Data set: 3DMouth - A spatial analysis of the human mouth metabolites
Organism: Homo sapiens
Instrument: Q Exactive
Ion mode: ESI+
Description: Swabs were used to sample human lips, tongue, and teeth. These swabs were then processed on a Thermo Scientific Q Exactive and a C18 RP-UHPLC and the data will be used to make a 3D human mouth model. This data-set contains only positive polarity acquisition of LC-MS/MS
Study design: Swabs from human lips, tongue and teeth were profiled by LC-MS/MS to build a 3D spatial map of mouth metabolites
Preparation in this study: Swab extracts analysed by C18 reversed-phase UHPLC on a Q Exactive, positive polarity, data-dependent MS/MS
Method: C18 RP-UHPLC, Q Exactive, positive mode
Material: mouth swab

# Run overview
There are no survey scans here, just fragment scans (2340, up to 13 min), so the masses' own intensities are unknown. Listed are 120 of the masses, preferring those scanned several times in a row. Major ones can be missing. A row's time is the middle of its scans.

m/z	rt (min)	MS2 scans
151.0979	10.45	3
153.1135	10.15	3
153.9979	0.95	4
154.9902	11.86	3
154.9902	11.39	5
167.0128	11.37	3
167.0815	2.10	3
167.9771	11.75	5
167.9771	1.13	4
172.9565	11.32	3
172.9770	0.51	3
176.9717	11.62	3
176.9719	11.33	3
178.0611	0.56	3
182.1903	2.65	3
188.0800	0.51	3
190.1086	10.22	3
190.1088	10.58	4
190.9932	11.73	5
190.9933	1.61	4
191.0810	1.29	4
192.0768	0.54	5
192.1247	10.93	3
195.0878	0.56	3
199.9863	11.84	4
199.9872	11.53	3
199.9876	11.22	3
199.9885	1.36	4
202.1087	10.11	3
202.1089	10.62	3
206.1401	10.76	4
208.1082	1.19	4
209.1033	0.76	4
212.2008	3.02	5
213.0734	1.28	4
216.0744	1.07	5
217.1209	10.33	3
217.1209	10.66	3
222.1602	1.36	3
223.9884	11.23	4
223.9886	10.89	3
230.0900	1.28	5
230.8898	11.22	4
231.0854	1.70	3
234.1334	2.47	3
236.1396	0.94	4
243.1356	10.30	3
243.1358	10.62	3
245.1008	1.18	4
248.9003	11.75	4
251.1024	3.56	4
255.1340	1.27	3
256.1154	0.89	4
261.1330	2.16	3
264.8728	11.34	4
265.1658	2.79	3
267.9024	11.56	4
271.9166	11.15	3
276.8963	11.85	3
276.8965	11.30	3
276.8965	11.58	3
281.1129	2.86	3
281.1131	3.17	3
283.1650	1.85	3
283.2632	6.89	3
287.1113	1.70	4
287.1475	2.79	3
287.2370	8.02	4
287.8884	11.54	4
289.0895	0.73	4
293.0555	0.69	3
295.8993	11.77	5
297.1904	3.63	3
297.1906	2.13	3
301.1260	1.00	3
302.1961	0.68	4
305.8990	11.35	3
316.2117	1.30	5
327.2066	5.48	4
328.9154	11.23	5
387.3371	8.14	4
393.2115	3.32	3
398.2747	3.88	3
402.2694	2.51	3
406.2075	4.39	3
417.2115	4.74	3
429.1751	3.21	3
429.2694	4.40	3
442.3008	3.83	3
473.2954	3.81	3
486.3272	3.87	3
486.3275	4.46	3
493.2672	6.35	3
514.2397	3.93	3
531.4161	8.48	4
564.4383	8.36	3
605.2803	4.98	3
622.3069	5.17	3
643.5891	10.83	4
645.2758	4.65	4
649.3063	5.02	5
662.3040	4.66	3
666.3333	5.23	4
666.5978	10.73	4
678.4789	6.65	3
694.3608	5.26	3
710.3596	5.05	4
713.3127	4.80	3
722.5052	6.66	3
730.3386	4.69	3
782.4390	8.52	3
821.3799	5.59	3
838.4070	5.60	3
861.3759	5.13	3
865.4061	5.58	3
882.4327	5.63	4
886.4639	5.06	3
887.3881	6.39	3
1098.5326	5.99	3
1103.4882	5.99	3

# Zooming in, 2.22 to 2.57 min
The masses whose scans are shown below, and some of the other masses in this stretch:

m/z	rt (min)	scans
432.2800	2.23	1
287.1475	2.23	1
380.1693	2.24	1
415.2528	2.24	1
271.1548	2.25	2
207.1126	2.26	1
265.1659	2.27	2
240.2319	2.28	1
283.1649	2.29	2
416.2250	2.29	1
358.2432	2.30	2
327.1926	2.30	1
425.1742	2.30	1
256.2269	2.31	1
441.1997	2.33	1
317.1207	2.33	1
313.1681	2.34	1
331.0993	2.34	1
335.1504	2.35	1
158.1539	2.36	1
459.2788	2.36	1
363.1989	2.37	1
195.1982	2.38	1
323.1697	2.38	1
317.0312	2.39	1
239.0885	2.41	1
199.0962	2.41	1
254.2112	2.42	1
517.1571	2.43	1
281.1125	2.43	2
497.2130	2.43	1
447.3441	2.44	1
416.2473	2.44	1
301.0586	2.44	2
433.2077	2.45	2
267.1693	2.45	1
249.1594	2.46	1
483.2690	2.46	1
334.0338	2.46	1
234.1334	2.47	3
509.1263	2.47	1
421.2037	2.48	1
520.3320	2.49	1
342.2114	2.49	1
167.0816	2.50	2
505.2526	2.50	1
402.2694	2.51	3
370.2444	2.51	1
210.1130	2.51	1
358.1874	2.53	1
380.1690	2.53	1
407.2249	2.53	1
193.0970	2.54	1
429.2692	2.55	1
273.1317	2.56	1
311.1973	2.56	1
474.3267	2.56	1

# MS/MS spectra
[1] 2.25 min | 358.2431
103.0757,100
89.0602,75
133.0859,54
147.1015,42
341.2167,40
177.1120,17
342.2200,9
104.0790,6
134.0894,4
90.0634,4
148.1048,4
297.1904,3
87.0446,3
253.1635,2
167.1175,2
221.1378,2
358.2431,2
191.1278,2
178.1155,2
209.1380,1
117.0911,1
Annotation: Likely COCCOCCOCCOCCOCCOCCOCCO (C15H32O8, [M+NH4]+). Likely class: Organooxygen compounds.
Assigned peaks:
- m/z 89.0602 C4H9O2+
- m/z 103.0757 C5H11O2+
- m/z 133.0859 C6H13O3+
- m/z 147.1015 C7H15O3+
- m/z 177.1120 C8H17O4+
- m/z 341.2167 C15H33O8+ (NH3 lost)
- m/z 358.2431 C15H36NO8+ (precursor)
Structure candidates for C15H32O8 [M+NH4]+, most likely first:
- COCCOCCOCCOCCOCCOCCOCCO: 0.76
- other: 0.24

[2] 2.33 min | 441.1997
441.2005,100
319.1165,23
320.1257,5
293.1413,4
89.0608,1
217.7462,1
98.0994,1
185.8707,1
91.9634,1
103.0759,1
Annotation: C23H26N6NaO2+; most likely C23H26N6O2 as [M+Na]+. No structure assigned. Likely class: Benzene and substituted derivatives. Another ion of the same compound would help confirm this.
Assigned peaks:
- m/z 103.0759 C5H11O2+
- m/z 293.1413 C17H17N4O+
- m/z 319.1165 C16H16N4NaO2+
- m/z 320.1257 C16H17N4NaO2+•
- m/z 441.2005 C23H26N6NaO2+ (precursor)

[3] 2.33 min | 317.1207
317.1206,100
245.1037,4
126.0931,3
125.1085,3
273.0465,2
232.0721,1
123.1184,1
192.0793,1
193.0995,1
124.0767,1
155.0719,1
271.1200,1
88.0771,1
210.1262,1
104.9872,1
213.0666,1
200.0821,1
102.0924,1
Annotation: Ion formula probably C12H22NaO8+. This scan alone may not settle the call.

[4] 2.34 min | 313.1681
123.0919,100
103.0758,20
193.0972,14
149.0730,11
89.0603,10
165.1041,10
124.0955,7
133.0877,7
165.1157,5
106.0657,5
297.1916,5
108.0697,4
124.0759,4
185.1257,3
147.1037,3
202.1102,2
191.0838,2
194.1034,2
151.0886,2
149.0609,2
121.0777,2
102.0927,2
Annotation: By mass alone: 123.0919 C7H11N2+, 89.0603 C4H9O2+. Candidate ion formulas, none certain: C15H26N2O3P+ 0.15.

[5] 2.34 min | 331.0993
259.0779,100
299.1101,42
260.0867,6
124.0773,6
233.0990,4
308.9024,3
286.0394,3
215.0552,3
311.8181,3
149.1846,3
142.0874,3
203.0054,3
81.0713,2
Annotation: Not annotated.

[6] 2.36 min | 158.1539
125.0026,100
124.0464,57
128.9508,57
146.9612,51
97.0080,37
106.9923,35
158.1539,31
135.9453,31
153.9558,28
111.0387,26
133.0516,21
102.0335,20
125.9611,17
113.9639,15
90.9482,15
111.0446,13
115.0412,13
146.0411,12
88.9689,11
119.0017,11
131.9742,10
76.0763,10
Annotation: Ion formula probably C9H20NO+. Some main peaks are unassigned, so the spectrum may be mixed.

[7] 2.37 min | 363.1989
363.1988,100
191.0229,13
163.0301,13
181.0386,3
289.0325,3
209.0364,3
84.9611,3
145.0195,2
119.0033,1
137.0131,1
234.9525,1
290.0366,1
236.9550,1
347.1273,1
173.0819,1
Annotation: Elutes with scan 1, and together they fit one molecule, C15H32O8, as [M+NH4]+ there and [M+Na]+ here. So this ion is probably C15H32NaO8+.

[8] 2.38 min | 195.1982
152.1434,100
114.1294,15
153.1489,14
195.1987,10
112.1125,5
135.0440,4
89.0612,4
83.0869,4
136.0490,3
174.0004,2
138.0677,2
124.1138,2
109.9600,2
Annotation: By mass alone: 152.1434 C10H18N+.

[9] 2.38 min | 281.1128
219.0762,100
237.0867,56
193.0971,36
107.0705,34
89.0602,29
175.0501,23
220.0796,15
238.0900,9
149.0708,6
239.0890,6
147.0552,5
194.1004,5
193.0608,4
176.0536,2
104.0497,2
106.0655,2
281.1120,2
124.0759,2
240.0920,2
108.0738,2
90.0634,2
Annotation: Candidate ion formulas, none certain: C13H17N2O5+ 0.55. If right, neutral C13H16N2O5, [M+H]+. Assuming C13H17N2O5+: peaks explained: 237.0867 C11H13N2O4+, 219.0762 C11H11N2O3+, 193.0971 C10H13N2O2+, 193.0608 C9H9N2O3+, 175.0501 C9H7N2O2+, 149.0708 C8H9N2O+, 147.0552 C8H7N2O+, 107.0705 C4H11O3+, 89.0602 C4H9O2+.

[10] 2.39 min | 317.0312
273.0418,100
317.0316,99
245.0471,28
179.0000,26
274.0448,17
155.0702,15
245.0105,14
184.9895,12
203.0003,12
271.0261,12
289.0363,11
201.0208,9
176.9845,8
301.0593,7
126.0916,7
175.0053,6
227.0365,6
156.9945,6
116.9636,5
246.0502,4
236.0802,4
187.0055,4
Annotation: Mass differences fit CO to 289.0363, CO2 to 273.0418, CH2O2 to 271.0261, C5H8O4 to 184.9895.

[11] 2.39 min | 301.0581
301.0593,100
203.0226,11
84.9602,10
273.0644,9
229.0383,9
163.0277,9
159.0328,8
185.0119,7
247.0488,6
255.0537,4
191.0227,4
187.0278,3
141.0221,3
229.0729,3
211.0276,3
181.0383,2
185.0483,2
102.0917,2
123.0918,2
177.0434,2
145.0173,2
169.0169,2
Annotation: Likely metal adduct ion.

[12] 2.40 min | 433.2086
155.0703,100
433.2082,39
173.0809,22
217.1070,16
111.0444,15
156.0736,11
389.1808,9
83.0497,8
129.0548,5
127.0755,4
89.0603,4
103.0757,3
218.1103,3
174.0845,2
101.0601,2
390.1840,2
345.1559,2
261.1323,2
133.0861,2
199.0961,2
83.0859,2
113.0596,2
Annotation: Tentatively 1,4,7,14,17,20-hexaoxacyclohexacosane-8,13,21,26-tetrone, O=C1CCCCC(=O)OCCOCCOC(=O)CCCCC(=O)OCCOCCO1 (C20H32O10, [M+H]+). Likely class: Carboxylic acids and derivatives.
Assigned peaks:
- m/z 83.0497 C5H7O+
- m/z 111.0444 C6H7O2+
- m/z 129.0548 C6H9O3+
- m/z 155.0703 C8H11O3+
- m/z 173.0809 C8H13O4+
- m/z 217.1070 C10H17O5+
- m/z 389.1808 C18H29O9+ (C2H4O lost)
- m/z 433.2082 C20H33O10+ (precursor)
Structure candidates for C20H32O10 [M+H]+, most likely first:
- 1,4,7,14,17,20-hexaoxacyclohexacosane-8,13,21,26-tetrone, O=C1CCCCC(=O)OCCOCCOC(=O)CCCCC(=O)OCCOCCO1: 0.67
- other: 0.33

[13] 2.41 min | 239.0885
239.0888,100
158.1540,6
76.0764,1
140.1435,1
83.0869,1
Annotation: Composition C10H16NaO5+; not identified further. Another ion of the same compound would help confirm this.

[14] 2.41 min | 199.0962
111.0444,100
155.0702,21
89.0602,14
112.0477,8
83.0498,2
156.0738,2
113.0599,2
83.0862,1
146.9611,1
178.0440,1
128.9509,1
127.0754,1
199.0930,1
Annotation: Ion formula probably C10H15O4+.
Assigned peaks:
- m/z 89.0602 C4H9O2+
- m/z 111.0444 C6H7O2+ (C4H8O2 lost)
- m/z 155.0702 C8H11O3+ (C2H4O lost)

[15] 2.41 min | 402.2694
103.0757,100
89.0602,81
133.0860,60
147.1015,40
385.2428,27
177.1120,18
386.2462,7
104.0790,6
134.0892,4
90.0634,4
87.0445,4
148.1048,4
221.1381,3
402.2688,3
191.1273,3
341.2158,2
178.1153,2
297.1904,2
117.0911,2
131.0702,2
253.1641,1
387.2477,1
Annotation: Likely COCCOCCOCCOCCOCCOCCOCCOCCO (C17H36O9, [M+NH4]+). Likely class: Organooxygen compounds.
Assigned peaks:
- m/z 87.0445 C4H7O2+
- m/z 89.0602 C4H9O2+
- m/z 103.0757 C5H11O2+
- m/z 133.0860 C6H13O3+
- m/z 147.1015 C7H15O3+
- m/z 177.1120 C8H17O4+
- m/z 385.2428 C17H37O9+ (NH3 lost)
- m/z 402.2688 C17H40NO9+ (precursor)
Structure candidates for C17H36O9 [M+NH4]+, most likely first:
- COCCOCCOCCOCCOCCOCCOCCOCCO: 0.77
- other: 0.23

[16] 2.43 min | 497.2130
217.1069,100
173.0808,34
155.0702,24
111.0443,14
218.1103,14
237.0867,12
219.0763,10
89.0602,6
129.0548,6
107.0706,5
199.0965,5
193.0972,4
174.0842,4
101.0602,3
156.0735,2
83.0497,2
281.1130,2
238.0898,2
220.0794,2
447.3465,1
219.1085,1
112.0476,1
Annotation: Likely magnesium adduct ion: MgC17H37N4O9S+.

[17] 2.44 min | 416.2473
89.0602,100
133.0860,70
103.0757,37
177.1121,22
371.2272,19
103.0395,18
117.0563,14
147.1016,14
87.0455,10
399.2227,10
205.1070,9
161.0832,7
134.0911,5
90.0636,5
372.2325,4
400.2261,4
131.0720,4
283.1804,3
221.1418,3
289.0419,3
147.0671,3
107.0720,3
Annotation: Tentatively COC(=O)COCCOCCOCCOCCOCCOCCOCCO or a related isomer (C17H34O10, [M+NH4]+).
Assigned peaks:
- m/z 89.0602 C4H9O2+
- m/z 103.0395 C4H7O3+
- m/z 103.0757 C5H11O2+
- m/z 133.0860 C6H13O3+
- m/z 147.1016 C7H15O3+
- m/z 177.1121 C8H17O4+
- m/z 205.1070 C9H17O5+
- m/z 371.2272 C16H35O9+ (CH3NO lost)
- m/z 399.2227 C17H35O10+ (NH3 lost)

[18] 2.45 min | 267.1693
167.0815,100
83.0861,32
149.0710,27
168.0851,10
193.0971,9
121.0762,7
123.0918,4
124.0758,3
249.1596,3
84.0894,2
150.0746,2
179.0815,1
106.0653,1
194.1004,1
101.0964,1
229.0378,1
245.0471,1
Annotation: Ion formula probably C14H23N2O3+.
Assigned peaks:
- m/z 83.0861 C6H11+
- m/z 121.0762 C7H9N2+
- m/z 123.0918 C7H11N2+
- m/z 149.0710 C8H9N2O+
- m/z 167.0815 C8H11N2O2+
- m/z 193.0971 C10H13N2O2+ (C4H10O lost)

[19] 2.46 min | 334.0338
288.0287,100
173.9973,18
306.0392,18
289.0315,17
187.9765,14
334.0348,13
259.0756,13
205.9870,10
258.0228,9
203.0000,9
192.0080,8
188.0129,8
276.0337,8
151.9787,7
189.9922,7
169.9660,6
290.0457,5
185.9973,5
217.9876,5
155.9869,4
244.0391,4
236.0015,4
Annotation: Likely iron adduct ion: FeC11H18O8+.

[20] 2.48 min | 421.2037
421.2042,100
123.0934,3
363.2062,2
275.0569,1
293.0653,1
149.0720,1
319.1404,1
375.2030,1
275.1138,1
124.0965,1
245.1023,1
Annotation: Appears at about the same time as scan 17, and the two masses fit one molecule, C17H34O10, as [M+NH4]+ there and [M+Na]+ here. So this ion is probably C17H34NaO10+.

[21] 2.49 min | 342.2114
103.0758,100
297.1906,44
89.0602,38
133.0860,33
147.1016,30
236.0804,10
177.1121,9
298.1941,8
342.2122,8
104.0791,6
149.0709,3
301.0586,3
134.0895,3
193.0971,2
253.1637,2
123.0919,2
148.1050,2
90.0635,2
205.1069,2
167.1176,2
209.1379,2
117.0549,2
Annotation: Tentatively COCCOCCOCCOCCOCCOCCOC=O or a related isomer (C14H28O8, [M+NH4]+).
Assigned peaks:
- m/z 89.0602 C4H9O2+
- m/z 103.0758 C5H11O2+
- m/z 133.0860 C6H13O3+
- m/z 147.1016 C7H15O3+
- m/z 177.1121 C8H17O4+
- m/z 297.1906 C13H29O7+ (CH3NO lost)
- m/z 342.2122 C14H32NO8+ (precursor)
Structure candidates for C14H28O8 [M+NH4]+, most likely first:
- COCCOCCOCCOCCOCCOCCOC=O: 0.33
- other: 0.67

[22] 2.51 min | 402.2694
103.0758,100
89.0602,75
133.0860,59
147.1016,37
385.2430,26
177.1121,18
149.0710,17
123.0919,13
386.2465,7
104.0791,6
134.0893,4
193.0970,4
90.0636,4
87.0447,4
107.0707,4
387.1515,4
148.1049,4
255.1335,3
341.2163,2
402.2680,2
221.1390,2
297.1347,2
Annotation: Likely COCCOCCOCCOCCOCCOCCOCCOCCO (C17H36O9, [M+NH4]+). Likely class: Organooxygen compounds.
Assigned peaks:
- m/z 89.0602 C4H9O2+
- m/z 103.0758 C5H11O2+
- m/z 133.0860 C6H13O3+
- m/z 147.1016 C7H15O3+
- m/z 177.1121 C8H17O4+
- m/z 385.2430 C17H37O9+ (NH3 lost)
- m/z 402.2680 C17H40NO9+ (precursor)
Structure candidates for C17H36O9 [M+NH4]+, most likely first:
- COCCOCCOCCOCCOCCOCCOCCOCCO: 0.77
- other: 0.23

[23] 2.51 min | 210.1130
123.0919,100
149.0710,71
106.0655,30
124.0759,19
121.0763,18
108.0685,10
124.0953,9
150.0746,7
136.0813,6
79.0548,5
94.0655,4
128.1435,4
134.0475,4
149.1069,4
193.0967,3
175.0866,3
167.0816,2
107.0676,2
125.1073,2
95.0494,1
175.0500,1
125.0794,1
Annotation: By mass alone: 106.0655 C7H8N+.

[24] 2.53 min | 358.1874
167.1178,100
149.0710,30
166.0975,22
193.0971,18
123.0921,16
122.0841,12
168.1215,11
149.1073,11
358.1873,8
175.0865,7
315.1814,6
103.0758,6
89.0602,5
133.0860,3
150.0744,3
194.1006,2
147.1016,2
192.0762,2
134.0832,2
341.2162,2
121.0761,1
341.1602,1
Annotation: C18H24N5O3+; most likely C18H23N5O3 as [M+H]+. No structure assigned.
Assigned peaks:
- m/z 103.0758 C5H11O2+
- m/z 122.0841 C7H10N2+•
- m/z 123.0921 C7H11N2+
- m/z 149.0710 C8H9N2O+
- m/z 149.1073 C9H13N2+
- m/z 166.0975 C8H12N3O+
- m/z 167.1178 C9H15N2O+
- m/z 175.0865 C10H11N2O+
- m/z 193.0971 C10H13N2O2+
- m/z 315.1814 C17H23N4O2+ (HNCO lost)
- m/z 358.1873 C18H24N5O3+ (precursor)

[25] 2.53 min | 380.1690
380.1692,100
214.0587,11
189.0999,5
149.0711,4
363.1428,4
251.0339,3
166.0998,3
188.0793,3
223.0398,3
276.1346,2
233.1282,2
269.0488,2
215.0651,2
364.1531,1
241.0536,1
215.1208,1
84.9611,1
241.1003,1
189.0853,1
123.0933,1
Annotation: Appears at about the same time as scan 24, and the two masses fit one molecule, C18H23N5O3, as [M+H]+ there and [M+Na]+ here. So this ion is probably C18H23N5NaO3+.
Assigned peaks:
- m/z 149.0711 C8H9N2O+
- m/z 166.0998 C10H14O2+•
- m/z 214.0587 C9H9N3NaO2+
- m/z 276.1346 C14H18N3O3+
- m/z 363.1428 C18H20N4NaO3+ (NH3 lost)
- m/z 364.1531 C18H21N4NaO3+•
- m/z 380.1692 C18H23N5NaO3+ (precursor)

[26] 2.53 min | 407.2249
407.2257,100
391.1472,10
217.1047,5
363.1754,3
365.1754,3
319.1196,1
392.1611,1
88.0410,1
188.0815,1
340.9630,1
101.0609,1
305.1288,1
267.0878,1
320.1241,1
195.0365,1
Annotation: Elutes with scan 15, and together they fit one molecule, C17H36O9, as [M+NH4]+ there and [M+Na]+ here. That would make the ion C17H36NaO9+.

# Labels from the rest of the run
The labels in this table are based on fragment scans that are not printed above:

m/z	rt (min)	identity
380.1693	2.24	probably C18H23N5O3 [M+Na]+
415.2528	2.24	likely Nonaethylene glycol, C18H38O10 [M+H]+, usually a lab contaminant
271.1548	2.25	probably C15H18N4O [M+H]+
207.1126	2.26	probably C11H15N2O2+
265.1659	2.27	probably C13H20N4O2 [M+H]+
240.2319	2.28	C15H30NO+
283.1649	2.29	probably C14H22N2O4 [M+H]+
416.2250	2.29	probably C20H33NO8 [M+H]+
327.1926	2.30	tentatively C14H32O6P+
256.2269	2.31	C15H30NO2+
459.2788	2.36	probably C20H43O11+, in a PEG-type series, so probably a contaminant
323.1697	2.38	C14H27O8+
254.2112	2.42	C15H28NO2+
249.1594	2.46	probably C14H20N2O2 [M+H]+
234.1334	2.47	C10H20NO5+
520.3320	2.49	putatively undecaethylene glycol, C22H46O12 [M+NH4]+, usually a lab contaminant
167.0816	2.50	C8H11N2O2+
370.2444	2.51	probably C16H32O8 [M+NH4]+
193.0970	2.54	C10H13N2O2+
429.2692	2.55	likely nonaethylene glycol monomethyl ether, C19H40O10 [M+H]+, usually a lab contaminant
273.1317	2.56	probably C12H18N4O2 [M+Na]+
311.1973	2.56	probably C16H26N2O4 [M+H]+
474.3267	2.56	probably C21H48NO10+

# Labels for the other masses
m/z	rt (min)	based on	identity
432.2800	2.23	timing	probably [M+NH4]+ of the molecule that gives 415.2528 (likely Nonaethylene glycol), usually a lab contaminant
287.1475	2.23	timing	probably [M+Na]+ of the molecule that gives 265.1659 (C13H20N4O2)
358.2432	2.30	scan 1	likely COCCOCCOCCOCCOCCOCCOCCO, C15H32O8 [M+NH4]+, usually a lab contaminant
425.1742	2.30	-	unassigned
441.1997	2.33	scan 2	probably C23H26N6O2 [M+Na]+
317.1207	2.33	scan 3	tentatively C12H22NaO8+
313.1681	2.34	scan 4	unassigned
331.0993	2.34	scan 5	unassigned
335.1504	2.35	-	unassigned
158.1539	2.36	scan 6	tentatively C9H20NO+ (the spectrum may be mixed)
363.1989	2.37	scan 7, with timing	probably [M+Na]+ of the molecule that gives 358.2432 (likely COCCOCCOCCOCCOCCOCCOCCO), usually a lab contaminant
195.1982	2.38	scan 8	unassigned
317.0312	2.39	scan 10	unassigned
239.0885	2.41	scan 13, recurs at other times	probably C10H16NaO5+ (perhaps background, or a peak's tail)
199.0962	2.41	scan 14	tentatively C10H15O4+
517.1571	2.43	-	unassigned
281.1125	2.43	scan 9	unassigned
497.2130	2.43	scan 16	probably a magnesium adduct ion
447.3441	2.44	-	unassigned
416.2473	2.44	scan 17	tentatively COC(=O)COCCOCCOCCOCCOCCOCCOCCO or an isomer, C17H34O10 [M+NH4]+, usually a lab contaminant
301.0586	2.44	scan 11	probably a metal adduct ion
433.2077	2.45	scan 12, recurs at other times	tentatively 1,4,7,14,17,20-hexaoxacyclohexacosane-8,13,21,26-tetrone, C20H32O10 [M+H]+, usually a lab contaminant (perhaps background, or a peak's tail)
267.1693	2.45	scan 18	tentatively C14H23N2O3+
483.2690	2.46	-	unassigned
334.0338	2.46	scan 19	probably an iron adduct ion
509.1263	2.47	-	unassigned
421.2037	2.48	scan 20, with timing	probably [M+Na]+ of the molecule that gives 416.2473 (tentatively COC(=O)COCCOCCOCCOCCOCCOCCOCCO or an isomer), usually a lab contaminant
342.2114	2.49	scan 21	tentatively COCCOCCOCCOCCOCCOCCOC=O or an isomer, C14H28O8 [M+NH4]+, usually a lab contaminant
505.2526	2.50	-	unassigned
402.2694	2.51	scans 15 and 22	likely COCCOCCOCCOCCOCCOCCOCCOCCO, C17H36O9 [M+NH4]+, usually a lab contaminant
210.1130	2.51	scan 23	unassigned
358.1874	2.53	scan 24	probably C18H23N5O3 [M+H]+
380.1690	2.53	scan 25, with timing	probably [M+Na]+ of the molecule that gives 358.1874 (C18H23N5O3)
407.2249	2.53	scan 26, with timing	probably [M+Na]+ of the molecule that gives 402.2694 (likely COCCOCCOCCOCCOCCOCCOCCOCCO), usually a lab contaminant

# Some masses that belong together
- At 2.24 min, 2 masses probably come from one molecule, likely Nonaethylene glycol (C18H38O10), usually a lab contaminant: 415.2528 [M+H]+ and 432.2800 [M+NH4]+.
- At 2.27 min, 2 masses probably come from one molecule, C13H20N4O2: 265.1659 [M+H]+ and 287.1475 [M+Na]+.
- At 2.30 min, 2 masses probably come from one molecule, likely COCCOCCOCCOCCOCCOCCOCCO (C15H32O8), usually a lab contaminant: 358.2432 [M+NH4]+ and 363.1989 [M+Na]+.
- At 2.44 min, 2 masses probably come from one molecule, tentatively COC(=O)COCCOCCOCCOCCOCCOCCOCCO or an isomer (C17H34O10), usually a lab contaminant: 416.2473 [M+NH4]+ and 421.2037 [M+Na]+.
- At 2.51 min, 2 masses probably come from one molecule, likely COCCOCCOCCOCCOCCOCCOCCOCCO (C17H36O9), usually a lab contaminant: 402.2694 [M+NH4]+ and 407.2249 [M+Na]+.
- At 2.53 min, 2 masses probably come from one molecule, C18H23N5O3: 358.1874 [M+H]+ and 380.1690 [M+Na]+.